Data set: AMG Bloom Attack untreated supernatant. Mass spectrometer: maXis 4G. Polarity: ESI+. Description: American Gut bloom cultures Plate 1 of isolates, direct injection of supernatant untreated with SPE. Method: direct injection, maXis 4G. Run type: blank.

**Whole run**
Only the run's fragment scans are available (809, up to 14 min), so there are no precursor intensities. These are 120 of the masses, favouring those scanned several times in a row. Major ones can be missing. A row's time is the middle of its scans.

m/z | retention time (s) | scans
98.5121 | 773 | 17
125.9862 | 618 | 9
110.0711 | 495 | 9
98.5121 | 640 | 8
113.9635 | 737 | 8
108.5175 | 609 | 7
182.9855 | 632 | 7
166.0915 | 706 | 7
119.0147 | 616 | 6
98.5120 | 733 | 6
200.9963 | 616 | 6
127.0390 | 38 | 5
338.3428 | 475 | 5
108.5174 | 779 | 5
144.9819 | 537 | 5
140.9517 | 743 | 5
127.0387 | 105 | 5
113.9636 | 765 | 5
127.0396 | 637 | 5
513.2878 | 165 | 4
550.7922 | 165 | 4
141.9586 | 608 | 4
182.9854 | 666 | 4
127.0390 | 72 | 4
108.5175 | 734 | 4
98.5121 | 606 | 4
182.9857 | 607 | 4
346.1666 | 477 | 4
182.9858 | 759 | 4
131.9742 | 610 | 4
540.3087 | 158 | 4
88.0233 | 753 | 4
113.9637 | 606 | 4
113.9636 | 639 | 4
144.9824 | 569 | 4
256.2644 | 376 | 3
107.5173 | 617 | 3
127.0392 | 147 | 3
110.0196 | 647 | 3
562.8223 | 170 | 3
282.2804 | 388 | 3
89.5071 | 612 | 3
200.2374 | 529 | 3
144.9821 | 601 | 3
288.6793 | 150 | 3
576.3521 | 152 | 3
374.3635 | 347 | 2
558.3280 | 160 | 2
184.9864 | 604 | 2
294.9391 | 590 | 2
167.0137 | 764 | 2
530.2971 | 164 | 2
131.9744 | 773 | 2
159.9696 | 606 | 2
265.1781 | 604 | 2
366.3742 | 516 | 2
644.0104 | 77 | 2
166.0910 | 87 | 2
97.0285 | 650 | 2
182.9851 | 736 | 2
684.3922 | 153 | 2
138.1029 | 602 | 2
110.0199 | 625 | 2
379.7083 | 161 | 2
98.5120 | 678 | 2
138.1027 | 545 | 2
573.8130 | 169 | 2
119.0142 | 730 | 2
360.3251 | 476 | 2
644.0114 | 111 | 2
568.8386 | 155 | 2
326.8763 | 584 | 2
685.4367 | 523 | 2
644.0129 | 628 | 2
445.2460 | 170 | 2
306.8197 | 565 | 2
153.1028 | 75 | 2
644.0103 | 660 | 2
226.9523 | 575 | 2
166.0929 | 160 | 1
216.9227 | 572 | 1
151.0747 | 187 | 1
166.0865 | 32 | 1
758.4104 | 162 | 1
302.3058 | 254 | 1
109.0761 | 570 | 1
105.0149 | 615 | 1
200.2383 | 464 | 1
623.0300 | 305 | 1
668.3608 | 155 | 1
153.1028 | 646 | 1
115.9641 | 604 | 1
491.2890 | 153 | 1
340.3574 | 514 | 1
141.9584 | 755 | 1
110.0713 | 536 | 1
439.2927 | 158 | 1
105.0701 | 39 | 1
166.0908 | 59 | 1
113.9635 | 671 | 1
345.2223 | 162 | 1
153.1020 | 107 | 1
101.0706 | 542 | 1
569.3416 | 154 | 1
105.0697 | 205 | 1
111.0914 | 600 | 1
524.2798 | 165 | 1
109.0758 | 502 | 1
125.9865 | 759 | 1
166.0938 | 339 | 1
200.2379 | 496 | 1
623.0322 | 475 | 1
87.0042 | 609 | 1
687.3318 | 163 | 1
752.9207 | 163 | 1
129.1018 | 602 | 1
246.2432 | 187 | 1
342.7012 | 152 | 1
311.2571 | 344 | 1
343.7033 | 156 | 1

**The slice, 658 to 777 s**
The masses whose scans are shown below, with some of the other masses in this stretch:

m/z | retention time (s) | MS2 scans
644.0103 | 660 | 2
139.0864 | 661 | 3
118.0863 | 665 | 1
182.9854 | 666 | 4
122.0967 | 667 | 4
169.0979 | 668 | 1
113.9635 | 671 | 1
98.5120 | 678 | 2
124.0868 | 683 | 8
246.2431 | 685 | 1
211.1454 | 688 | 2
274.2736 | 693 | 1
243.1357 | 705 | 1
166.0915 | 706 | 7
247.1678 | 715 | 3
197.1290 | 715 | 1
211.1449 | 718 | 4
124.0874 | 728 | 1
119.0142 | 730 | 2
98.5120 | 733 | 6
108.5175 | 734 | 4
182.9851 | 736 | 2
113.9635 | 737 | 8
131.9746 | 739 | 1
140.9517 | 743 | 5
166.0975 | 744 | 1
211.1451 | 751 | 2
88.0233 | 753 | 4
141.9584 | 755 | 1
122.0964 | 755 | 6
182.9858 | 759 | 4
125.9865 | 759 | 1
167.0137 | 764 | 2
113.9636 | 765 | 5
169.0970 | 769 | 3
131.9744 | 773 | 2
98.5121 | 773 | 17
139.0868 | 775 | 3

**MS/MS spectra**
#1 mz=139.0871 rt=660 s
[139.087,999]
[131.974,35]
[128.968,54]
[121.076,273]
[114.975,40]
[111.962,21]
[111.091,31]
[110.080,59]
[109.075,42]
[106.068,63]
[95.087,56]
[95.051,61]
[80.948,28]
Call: Ion C7H11N2O+, likely [M+H]+ of C7H10N2O; structure open.

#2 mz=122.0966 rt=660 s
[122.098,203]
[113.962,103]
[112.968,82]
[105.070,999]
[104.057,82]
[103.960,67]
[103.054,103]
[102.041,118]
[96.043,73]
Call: Composition C8H12N+; not identified further. (p = 0.97). Class: Benzene and substituted derivatives. A better scan would help confirm this.
Peaks: 105.070 C8H9+ (NH3 lost); 122.098 C8H12N+ (precursor)

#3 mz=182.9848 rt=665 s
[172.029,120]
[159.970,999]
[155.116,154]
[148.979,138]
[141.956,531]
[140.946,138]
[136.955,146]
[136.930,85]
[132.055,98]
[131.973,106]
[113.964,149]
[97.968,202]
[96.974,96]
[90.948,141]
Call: Reads as inorganic or metal-containing ion. A better scan would help confirm this. (p = 0.76)

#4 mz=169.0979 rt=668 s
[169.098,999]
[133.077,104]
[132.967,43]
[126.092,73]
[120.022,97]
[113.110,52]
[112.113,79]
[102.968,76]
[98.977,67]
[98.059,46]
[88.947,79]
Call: Ion C8H13N2O2+, likely [M+H]+ of C8H12N2O2; structure open.

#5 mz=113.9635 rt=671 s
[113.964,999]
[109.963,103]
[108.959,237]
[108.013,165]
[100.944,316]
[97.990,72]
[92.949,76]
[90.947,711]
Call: Reads as inorganic or metal-containing ion. (p = 0.80)

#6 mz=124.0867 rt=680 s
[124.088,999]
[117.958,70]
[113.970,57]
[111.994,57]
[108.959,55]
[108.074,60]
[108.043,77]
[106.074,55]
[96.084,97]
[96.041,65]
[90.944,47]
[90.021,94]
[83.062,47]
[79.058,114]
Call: Tentative composition C6H10N3+. A better scan would help confirm this.

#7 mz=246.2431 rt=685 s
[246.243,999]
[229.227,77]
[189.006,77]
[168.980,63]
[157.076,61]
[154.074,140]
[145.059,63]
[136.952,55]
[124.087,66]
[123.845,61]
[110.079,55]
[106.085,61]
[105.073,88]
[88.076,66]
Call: Tentative composition C14H32NO2+. A better scan would help confirm this.

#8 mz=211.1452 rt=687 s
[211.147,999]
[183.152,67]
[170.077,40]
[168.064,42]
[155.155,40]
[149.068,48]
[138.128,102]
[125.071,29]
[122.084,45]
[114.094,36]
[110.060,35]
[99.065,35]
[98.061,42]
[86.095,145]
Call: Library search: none. No formula scored well. Fragments with one fitting formula: 155.155 C9H19N2+, 138.128 C9H16N+, 98.061 C5H8NO+.

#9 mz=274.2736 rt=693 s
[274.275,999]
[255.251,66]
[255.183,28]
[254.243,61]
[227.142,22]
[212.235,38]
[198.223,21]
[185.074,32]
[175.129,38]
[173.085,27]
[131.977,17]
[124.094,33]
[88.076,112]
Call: Composition C16H36NO2+; not identified further. A better scan would help confirm this.

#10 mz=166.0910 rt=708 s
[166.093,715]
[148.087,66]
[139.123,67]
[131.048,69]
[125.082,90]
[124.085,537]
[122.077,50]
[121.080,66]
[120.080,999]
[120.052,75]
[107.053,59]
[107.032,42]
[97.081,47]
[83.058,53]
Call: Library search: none. No formula scored well.

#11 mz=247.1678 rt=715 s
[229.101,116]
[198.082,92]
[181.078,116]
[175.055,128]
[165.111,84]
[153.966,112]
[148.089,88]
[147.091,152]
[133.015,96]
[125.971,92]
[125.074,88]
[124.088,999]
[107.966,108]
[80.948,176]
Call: Tentative composition C12H19N6+. A better scan would help confirm this. (p = 0.78).
Peaks: 124.088 C6H10N3+; 147.091 C9H11N2+

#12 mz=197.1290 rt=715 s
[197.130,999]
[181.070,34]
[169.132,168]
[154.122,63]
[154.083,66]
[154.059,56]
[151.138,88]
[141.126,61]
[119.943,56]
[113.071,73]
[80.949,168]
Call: Tentative composition C10H17N2O2+. A better scan would help confirm this.

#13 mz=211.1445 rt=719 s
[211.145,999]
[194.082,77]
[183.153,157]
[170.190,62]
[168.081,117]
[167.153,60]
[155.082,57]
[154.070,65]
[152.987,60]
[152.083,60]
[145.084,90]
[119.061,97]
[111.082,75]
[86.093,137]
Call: Ion C11H19N2O2+, likely [M+H]+ of C11H18N2O2; structure open.

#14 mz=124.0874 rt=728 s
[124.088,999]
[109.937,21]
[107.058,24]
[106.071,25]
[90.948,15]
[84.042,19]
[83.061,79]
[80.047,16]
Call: Composition C6H10N3+; not identified further.

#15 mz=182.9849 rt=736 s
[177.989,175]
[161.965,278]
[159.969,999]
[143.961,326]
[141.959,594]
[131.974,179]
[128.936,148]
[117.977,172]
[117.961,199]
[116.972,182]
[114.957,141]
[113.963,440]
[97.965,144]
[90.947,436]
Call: Reads as inorganic or metal-containing ion. A better scan would help confirm this. (p = 0.78)

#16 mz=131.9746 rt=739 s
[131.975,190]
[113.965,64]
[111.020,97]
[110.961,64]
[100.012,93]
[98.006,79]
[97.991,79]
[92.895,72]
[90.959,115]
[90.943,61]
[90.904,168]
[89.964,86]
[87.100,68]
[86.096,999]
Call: Reads as iron adduct ion (FeC2H6NO2+). A better scan would help confirm this. (p = 0.93)

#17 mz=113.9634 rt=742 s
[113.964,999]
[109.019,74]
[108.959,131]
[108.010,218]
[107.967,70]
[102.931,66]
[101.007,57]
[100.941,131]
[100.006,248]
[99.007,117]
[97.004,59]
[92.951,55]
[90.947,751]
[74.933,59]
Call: Reads as iron adduct ion (FeC2H4NO+). A better scan would help confirm this. (p = 0.93)

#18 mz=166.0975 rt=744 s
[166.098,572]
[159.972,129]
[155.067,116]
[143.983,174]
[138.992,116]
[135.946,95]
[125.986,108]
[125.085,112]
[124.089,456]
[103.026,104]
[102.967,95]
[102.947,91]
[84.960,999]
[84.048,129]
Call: Tentative composition C8H12N3O+. A better scan would help confirm this. Some main peaks are unassigned, so the spectrum may be mixed.

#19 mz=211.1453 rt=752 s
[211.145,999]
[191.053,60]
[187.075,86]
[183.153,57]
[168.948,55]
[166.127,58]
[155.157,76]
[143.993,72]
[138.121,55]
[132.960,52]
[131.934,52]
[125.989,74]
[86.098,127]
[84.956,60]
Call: Composition C11H19N2O2+; not identified further. A better scan would help confirm this.

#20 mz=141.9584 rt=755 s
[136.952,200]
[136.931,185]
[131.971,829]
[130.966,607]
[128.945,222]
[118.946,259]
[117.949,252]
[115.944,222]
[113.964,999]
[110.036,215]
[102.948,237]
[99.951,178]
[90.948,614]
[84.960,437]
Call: Reads as inorganic or metal-containing ion. A better scan would help confirm this. (p = 0.77)

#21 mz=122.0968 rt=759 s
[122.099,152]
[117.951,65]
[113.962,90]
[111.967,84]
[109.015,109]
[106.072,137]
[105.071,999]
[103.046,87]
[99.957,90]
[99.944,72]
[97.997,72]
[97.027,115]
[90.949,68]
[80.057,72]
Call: Composition C8H12N+; not identified further. (p = 0.99).
Peaks: 105.071 C8H9+ (NH3 lost)

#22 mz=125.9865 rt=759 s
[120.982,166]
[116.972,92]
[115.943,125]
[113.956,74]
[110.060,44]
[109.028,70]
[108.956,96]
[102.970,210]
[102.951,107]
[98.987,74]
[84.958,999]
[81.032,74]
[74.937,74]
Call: Reads as inorganic or metal-containing ion. (p = 0.80)

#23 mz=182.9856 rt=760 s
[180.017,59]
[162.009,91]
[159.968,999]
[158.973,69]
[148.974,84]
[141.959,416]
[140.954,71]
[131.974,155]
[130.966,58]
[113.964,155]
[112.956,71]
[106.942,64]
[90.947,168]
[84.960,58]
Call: Reads as inorganic or metal-containing ion. (p = 0.80)

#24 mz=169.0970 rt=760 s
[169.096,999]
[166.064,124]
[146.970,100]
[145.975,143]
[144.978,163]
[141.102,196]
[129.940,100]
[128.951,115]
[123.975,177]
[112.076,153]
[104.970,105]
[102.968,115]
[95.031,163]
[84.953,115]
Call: Tentative composition C8H13N2O2+. A better scan would help confirm this.

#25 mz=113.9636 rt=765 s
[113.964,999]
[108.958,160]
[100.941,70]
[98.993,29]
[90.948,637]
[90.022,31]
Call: Reads as inorganic or metal-containing ion. (p = 0.80)

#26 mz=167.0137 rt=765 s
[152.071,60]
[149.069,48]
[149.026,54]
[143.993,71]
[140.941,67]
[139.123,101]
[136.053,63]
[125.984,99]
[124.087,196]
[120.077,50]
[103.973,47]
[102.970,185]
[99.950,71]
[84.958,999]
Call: Reads as calcium adduct ion (CaC5H7N2O2+). (p = 0.89)

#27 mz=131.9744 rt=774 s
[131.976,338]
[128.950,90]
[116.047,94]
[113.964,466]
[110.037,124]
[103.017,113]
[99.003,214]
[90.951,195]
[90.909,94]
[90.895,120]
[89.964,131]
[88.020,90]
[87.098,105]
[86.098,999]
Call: Reads as iron adduct ion (FeC2H6NO2+). A better scan would help confirm this. (p = 0.93)

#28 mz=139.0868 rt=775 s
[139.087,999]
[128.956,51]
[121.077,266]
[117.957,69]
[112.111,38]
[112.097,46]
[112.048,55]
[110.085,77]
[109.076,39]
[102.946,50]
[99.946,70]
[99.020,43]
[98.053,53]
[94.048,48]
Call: Ion C7H11N2O+, likely [M+H]+ of C7H10N2O; structure open.

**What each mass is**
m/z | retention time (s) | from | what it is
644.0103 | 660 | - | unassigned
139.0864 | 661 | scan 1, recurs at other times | probably C7H10N2O [M+H]+ (perhaps background, or a peak's tail)
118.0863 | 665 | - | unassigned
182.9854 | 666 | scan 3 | probably an inorganic or metal-containing ion
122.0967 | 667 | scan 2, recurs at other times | probably C8H12N+ (perhaps background, or a peak's tail)
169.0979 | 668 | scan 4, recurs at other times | probably C8H12N2O2 [M+H]+ (perhaps background, or a peak's tail)
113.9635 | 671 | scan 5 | probably an inorganic or metal-containing ion
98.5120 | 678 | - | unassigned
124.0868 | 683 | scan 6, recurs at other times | tentatively C6H10N3+ (perhaps background, or a peak's tail)
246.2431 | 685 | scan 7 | tentatively C14H32NO2+
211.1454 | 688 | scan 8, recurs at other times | unassigned (perhaps background, or a peak's tail)
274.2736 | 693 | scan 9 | probably C16H36NO2+
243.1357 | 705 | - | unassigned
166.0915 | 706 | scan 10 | unassigned
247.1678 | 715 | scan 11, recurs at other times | tentatively C12H19N6+ (perhaps background, or a peak's tail)
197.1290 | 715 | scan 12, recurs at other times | tentatively C10H17N2O2+ (perhaps background, or a peak's tail)
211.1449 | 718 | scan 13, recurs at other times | probably C11H18N2O2 [M+H]+ (perhaps background, or a peak's tail)
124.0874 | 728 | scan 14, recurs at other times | probably C6H10N3+ (perhaps background, or a peak's tail)
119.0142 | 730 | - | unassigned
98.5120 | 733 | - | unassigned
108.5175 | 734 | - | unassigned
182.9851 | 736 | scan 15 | probably an inorganic or metal-containing ion
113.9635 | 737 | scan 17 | probably an iron adduct ion
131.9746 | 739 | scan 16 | probably an iron adduct ion
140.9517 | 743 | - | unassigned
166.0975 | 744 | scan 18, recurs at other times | tentatively C8H12N3O+ (the spectrum may be mixed) (perhaps background, or a peak's tail)
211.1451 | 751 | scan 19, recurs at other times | probably C11H19N2O2+ (perhaps background, or a peak's tail)
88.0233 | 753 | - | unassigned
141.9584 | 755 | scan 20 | probably an inorganic or metal-containing ion
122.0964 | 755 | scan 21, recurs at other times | C8H12N+ (perhaps background, or a peak's tail)
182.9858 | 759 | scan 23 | probably an inorganic or metal-containing ion
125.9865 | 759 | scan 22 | probably an inorganic or metal-containing ion
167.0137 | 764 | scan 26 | probably a calcium adduct ion
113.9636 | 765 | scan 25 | probably an inorganic or metal-containing ion
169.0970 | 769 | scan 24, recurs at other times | tentatively C8H13N2O2+ (perhaps background, or a peak's tail)
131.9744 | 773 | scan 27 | probably an iron adduct ion
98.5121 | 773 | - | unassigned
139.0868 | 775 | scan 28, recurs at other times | probably C7H10N2O [M+H]+ (perhaps background, or a peak's tail)